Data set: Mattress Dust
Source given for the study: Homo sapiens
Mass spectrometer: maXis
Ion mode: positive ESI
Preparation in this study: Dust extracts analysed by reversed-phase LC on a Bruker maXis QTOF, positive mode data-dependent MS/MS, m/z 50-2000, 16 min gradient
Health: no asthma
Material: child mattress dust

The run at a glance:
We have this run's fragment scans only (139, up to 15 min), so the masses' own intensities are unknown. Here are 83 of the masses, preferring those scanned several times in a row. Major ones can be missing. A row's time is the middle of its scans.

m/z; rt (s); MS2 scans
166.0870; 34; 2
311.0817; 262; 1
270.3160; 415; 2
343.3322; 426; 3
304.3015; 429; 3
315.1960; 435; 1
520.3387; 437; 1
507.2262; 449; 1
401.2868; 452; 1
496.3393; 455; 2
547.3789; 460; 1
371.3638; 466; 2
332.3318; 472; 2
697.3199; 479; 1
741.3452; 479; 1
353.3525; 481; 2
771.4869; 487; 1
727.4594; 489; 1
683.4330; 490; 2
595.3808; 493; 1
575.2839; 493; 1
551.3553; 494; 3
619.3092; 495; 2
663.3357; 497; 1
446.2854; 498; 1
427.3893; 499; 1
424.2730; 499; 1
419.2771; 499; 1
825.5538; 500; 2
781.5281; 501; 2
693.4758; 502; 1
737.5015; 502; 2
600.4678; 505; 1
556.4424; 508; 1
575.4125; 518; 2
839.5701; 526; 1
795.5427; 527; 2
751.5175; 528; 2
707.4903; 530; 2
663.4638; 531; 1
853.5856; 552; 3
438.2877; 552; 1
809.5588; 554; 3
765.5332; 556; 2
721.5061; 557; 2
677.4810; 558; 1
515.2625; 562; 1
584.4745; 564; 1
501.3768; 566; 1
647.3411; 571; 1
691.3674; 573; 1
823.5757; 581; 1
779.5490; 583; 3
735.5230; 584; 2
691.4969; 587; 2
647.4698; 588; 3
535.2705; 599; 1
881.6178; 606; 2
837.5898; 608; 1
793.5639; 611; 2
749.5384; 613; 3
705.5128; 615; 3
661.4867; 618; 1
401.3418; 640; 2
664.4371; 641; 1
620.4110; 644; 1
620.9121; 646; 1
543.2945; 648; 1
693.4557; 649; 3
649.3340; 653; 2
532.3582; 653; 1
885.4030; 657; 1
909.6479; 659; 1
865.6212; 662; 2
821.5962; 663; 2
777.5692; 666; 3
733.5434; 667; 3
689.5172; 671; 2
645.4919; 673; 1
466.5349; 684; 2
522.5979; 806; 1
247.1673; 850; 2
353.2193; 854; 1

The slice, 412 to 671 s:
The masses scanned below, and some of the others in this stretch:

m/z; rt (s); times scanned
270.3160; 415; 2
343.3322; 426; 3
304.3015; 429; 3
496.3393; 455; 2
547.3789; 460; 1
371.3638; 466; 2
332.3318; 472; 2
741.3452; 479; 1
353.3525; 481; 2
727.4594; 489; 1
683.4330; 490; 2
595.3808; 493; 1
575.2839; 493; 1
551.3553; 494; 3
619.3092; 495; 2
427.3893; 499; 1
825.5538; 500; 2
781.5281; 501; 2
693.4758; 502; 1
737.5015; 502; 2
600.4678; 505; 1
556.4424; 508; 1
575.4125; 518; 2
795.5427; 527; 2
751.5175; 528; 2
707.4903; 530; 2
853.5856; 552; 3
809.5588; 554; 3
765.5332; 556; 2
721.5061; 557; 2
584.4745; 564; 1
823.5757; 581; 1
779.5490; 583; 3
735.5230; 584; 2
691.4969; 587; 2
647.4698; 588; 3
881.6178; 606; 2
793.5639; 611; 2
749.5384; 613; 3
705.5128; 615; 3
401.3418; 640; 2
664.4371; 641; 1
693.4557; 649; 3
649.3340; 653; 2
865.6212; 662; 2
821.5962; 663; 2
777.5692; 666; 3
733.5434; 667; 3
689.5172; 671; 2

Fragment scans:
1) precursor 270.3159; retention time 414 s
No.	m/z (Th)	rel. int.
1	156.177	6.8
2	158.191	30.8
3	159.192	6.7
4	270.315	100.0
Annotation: Likely Dimethyldioctylammonium, CCCCCCCC[N+](C)(C)CCCCCCCC (C18H40N, [M]+). (p = 0.83). Class: Organonitrogen compounds.
Ranked candidates for C18H40N [M]+:
  Dimethyldioctylammonium, CCCCCCCC[N+](C)(C)CCCCCCCC, p=0.83
  not listed, p=0.17
Peak assignments:
  158.191 C10H24N+
  270.315 C18H40N+ (precursor)

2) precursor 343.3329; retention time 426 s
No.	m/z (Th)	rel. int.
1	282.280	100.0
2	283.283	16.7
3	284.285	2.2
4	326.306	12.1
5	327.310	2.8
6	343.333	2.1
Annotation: Likely formula C20H42N2O2 ([M+H]+, ion C20H43N2O2+). (p = 0.99).
Peak assignments:
  282.280 C18H36NO+
  326.306 C20H40NO2+
  343.333 C20H43N2O2+ (precursor)

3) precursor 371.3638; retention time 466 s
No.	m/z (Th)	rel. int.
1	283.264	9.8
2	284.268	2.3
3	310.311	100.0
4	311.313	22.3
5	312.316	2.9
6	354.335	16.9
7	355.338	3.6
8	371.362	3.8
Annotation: Likely formula C22H46N2O2 ([M+H]+, ion C22H47N2O2+). (p = 0.99).
Peak assignments:
  283.264 C18H35O2+
  310.311 C20H40NO+
  354.335 C22H44NO2+
  371.362 C22H47N2O2+ (precursor)

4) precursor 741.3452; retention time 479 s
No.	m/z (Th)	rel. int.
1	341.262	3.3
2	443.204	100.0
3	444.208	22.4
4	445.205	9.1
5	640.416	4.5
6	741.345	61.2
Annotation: Formula candidates: C38H54NaO13+, score 0.14.

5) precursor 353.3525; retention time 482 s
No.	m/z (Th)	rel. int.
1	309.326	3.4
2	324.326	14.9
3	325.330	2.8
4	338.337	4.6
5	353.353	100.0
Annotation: Likely formula C22H44N2O ([M+H]+, ion C22H45N2O+). (p = 0.78).
Ranked candidates:
  2-(2-heptadecyl-4,5-dihydroimidazol-1-yl)ethanol, CCCCCCCCCCCCCCCCCC1=NCCN1CCO as [M+H]+, p=0.43
  CCCCCCCCCCCCCCCC1=NCC[N+]1(CC)CCO as [M]+, p=0.04
  not listed, p=0.53
Peak assignments:
  309.326 C20H41N2+
  324.326 C21H42NO+
  353.353 C22H45N2O+ (precursor)

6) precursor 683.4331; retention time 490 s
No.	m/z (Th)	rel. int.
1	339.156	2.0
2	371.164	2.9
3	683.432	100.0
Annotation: [M+H]+ of C37H62O11; best candidate, uncertain: Dereplicator Identification - 26-deoxylaidlomycin, CCC(=O)OC(C(C)C(=O)O)C(C)C1OC2(CCC(C)(C3CCC(C)(C4OC(C5OC(C)(O)C(C)CC5C)CC4C)O3)O2)CC(O)C1C. This scan alone may not settle the call. (p = 0.59).
Ranked candidates for C37H62O11 [M+H]+:
  Dereplicator Identification - 26-deoxylaidlomycin, CCC(=O)OC(C(C)C(=O)O)C(C)C1OC2(CCC(C)(C3CCC(C)(C4OC(C5OC(C)(O)C(C)CC5C)CC4C)O3)O2)CC(O)C1C, p=0.59
  CCC(=O)OC(C(C)C(=O)O)C(C)C1OC2(CCC1C)CCC(C)(C1CCC(C)(C3OC(C4OC(O)(CO)C(C)CC4C)CC3C)O1)O2 (in silico), p=0.03
  not listed, p=0.38
Peak assignments:
  339.156 C21H23O4+
  371.164 C25H23O3+
  683.432 C37H63O11+ (precursor)

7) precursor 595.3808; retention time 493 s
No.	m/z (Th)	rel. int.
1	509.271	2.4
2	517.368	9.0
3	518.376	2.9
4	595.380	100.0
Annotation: Best ion formula, uncertain: C33H55O9+. This scan alone may not settle the call.

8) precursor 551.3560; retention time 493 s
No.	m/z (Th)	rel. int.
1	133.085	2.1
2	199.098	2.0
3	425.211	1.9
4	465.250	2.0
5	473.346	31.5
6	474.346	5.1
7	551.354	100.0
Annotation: Best ion formula, uncertain: C29H52NaO8+.

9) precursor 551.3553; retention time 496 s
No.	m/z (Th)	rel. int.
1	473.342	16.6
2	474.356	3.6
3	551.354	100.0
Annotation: Composition C29H52NaO8+; not identified further. This scan alone may not settle the call.

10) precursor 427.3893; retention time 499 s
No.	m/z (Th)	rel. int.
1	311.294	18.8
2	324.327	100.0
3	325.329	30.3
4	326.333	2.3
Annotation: [M+H]+ of C25H50N2O3; a weak lead is carboxymethyl-dimethyl-[3-(octadecanoylamino)propyl]azanium, CCCCCCCCCCCCCCCCCC(=O)NCCC[N+](C)(C)CC(=O)[O-] or something close to it. (p = 0.52).
Peak assignments:
  311.294 C20H39O2+
  324.327 C21H42NO+

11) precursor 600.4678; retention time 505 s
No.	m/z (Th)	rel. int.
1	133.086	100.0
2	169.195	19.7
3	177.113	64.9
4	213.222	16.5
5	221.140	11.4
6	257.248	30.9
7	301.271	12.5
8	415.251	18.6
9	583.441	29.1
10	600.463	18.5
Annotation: [M+NH4]+ of C30H62O10; a weak lead is Polidocanol, CCCCCCCCCCCCOCCOCCOCCOCCOCCOCCOCCOCCOCCO or something close to it. (p = 0.58). Class: Organooxygen compounds.
Peak assignments:
  133.086 C6H13O3+
  169.195 C12H25+
  177.113 C8H17O4+
  213.222 C14H29O+
  257.248 C16H33O2+
  301.271 C18H37O3+
  415.251 C18H39O10+
  583.441 C30H63O10+
  600.463 C30H66NO10+ (precursor)

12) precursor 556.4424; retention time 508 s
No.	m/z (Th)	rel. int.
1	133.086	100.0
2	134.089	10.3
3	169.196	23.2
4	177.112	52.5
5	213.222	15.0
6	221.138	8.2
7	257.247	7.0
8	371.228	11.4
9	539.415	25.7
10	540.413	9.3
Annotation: [M+NH4]+ of C28H58O9; a weak lead is Octaethylene glycol monododecyl ether, CCCCCCCCCCCCOCCOCCOCCOCCOCCOCCOCCOCCO or something close to it. (p = 0.60). Class: Organooxygen compounds.
Peak assignments:
  133.086 C6H13O3+
  169.196 C12H25+
  177.112 C8H17O4+
  213.222 C14H29O+
  221.138 C10H21O5+
  257.247 C16H33O2+
  371.228 C16H35O9+
  539.415 C28H59O9+
  540.413 C27H58NO9+

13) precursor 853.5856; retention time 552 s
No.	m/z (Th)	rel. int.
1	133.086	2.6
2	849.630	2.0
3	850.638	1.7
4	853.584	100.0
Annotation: Composition C42H86NaO15+; not identified further. Another ion of the same compound would help confirm this.

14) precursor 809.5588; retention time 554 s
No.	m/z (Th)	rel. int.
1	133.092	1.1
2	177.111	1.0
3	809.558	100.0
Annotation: Composition C40H82NaO14+; not identified further. Another ion of the same compound would help confirm this.

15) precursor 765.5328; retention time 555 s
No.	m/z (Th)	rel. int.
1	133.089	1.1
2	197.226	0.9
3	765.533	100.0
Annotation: Best ion formula, uncertain: C38H78NaO13+. Another ion of the same compound would help confirm this.

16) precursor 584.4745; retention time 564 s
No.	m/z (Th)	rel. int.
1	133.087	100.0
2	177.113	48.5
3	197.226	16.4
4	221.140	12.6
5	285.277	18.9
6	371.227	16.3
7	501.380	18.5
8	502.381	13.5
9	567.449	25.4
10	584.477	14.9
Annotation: [M+NH4]+ of C30H62O9; a weak lead is CCCCCCCCCCCCCCOCCOCCOCCOCCOCCOCCOCCOCCO or something close to it. (p = 0.51). Class: Organooxygen compounds.
Peak assignments:
  133.087 C6H13O3+
  177.113 C8H17O4+
  197.226 C14H29+
  221.140 C10H21O5+
  285.277 C18H37O2+
  371.227 C16H35O9+
  567.449 C30H63O9+
  584.477 C30H66NO9+ (precursor)

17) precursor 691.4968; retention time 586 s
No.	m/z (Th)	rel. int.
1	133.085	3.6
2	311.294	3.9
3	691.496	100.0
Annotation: Likely formula C35H72O11 ([M+Na]+, ion C35H72NaO11+). This scan alone may not settle the call. (p = 0.75).
Ranked candidates for C35H72O11 [M+Na]+:
  CCCCCCCCCCCCCCCOCCOCCOCCOCCOCCOCCOCCOCCOCCOCCO, p=0.32
  CCCCCCCCCCCCCOCCOCCOCCOCCOCCOCCOCCOCCOCCOCCOCC, p=0.06
  CCCCCCCCCCCCOCC(C)OCC(C)OCC(C)OCCOCCOCCOCCOCCOCCOCCO, p=0.03
  not listed, p=0.59
Peak assignments:
  133.085 C6H13O3+
  311.294 C20H39O2+
  691.496 C35H72NaO11+ (precursor)

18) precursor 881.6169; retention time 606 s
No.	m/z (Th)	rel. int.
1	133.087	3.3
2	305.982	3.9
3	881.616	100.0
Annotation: Best ion formula, uncertain: C44H90NaO15+. Another ion of the same compound would help confirm this.

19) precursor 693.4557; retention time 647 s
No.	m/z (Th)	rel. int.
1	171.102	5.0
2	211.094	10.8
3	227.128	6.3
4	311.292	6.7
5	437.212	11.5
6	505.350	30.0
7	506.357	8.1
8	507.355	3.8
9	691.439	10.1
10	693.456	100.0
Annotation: Best ion formula, uncertain: C37H66NaO10+.
Peak assignments:
  171.102 C9H15O3+
  211.094 C9H16NaO4+
  311.292 C20H39O2+
  437.212 C21H34NaO8+
  693.456 C37H66NaO10+ (precursor)

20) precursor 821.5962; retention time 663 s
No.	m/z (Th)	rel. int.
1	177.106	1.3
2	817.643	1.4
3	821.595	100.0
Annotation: Best ion formula, uncertain: C42H86NaO13+. This scan alone may not settle the call.

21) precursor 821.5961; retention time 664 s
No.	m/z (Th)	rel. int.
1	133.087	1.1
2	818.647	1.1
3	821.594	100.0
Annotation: Likely formula C42H86O13 ([M+Na]+, ion C42H86NaO13+). This scan alone may not settle the call. (p = 0.75).
Ranked candidates for C42H86O13 [M+Na]+:
  CCCCCCCCCCCCCCCCCCOCCOCCOCCOCCOCCOCCOCCOCCOCCOCCOCCOCCO, p=0.34
  CCCCCCCCCCCCOCC(C)OCC(C)OCC(C)OCC(C)OCC(C)OCC(C)OCCOCCOCCOCCOCCOCCO, p=0.07
  not listed, p=0.59
Peak assignments:
  133.087 C6H13O3+
  821.594 C42H86NaO13+ (precursor)

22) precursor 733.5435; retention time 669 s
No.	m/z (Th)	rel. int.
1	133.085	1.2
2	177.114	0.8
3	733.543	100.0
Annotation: Likely formula C38H78O11 ([M+Na]+, ion C38H78NaO11+). This scan alone may not settle the call. (p = 0.76).
Ranked candidates for C38H78O11 [M+Na]+:
  CCCCCCCCCCCCCCCCCCOCCOCCOCCOCCOCCOCCOCCOCCOCCOCCO, p=0.38
  CCCCCCCCCCCCOCC(C)OCC(C)OCC(C)OCC(C)OCC(C)OCC(C)OCCOCCOCCOCCO, p=0.04
  CCCCCCCCCCCCCOCC(C)OCC(C)OCC(C)OCC(C)OCC(C)OCCOCCOCCOCCOCCO, p=0.03
  not listed, p=0.55

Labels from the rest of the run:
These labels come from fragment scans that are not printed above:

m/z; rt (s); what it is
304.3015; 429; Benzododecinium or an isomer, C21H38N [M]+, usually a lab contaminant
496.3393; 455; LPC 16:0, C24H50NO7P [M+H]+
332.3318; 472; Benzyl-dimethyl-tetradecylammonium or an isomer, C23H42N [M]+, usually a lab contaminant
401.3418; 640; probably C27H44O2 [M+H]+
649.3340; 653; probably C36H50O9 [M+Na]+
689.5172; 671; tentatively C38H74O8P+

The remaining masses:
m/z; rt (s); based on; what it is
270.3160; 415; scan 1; likely Dimethyldioctylammonium, C18H40N [M]+, usually a lab contaminant
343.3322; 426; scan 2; probably C20H42N2O2 [M+H]+
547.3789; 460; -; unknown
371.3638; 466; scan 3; probably C22H46N2O2 [M+H]+
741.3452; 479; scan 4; unknown
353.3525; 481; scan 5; probably C22H44N2O [M+H]+
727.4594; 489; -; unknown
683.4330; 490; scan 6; tentatively Dereplicator Identification - 26-deoxylaidlomycin, C37H62O11 [M+H]+
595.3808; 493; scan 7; tentatively C33H55O9+
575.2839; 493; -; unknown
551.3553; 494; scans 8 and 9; tentatively C29H52NaO8+
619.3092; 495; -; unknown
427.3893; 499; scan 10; tentatively carboxymethyl-dimethyl-[3-(octadecanoylamino)propyl]azanium or an isomer, C25H50N2O3 [M+H]+, usually a lab contaminant
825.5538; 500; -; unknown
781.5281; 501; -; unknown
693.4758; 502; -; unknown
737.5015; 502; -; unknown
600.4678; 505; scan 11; tentatively Polidocanol or an isomer, C30H62O10 [M+NH4]+, usually a lab contaminant
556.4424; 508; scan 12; tentatively Octaethylene glycol monododecyl ether or an isomer, C28H58O9 [M+NH4]+, usually a lab contaminant
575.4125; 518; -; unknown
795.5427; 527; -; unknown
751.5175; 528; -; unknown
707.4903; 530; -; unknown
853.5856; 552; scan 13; probably C42H86NaO15+
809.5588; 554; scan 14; probably C40H82NaO14+
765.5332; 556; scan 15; tentatively C38H78NaO13+
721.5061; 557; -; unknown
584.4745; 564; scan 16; tentatively CCCCCCCCCCCCCCOCCOCCOCCOCCOCCOCCOCCOCCO or an isomer, C30H62O9 [M+NH4]+, usually a lab contaminant
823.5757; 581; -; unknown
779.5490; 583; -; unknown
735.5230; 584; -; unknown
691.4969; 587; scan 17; probably C35H72O11 [M+Na]+
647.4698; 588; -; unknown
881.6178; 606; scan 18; tentatively C44H90NaO15+
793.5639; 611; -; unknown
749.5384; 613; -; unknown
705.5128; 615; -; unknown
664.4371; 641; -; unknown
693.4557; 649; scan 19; tentatively C37H66NaO10+
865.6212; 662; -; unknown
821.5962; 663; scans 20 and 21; probably C42H86O13 [M+Na]+
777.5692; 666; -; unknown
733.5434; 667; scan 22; probably C38H78O11 [M+Na]+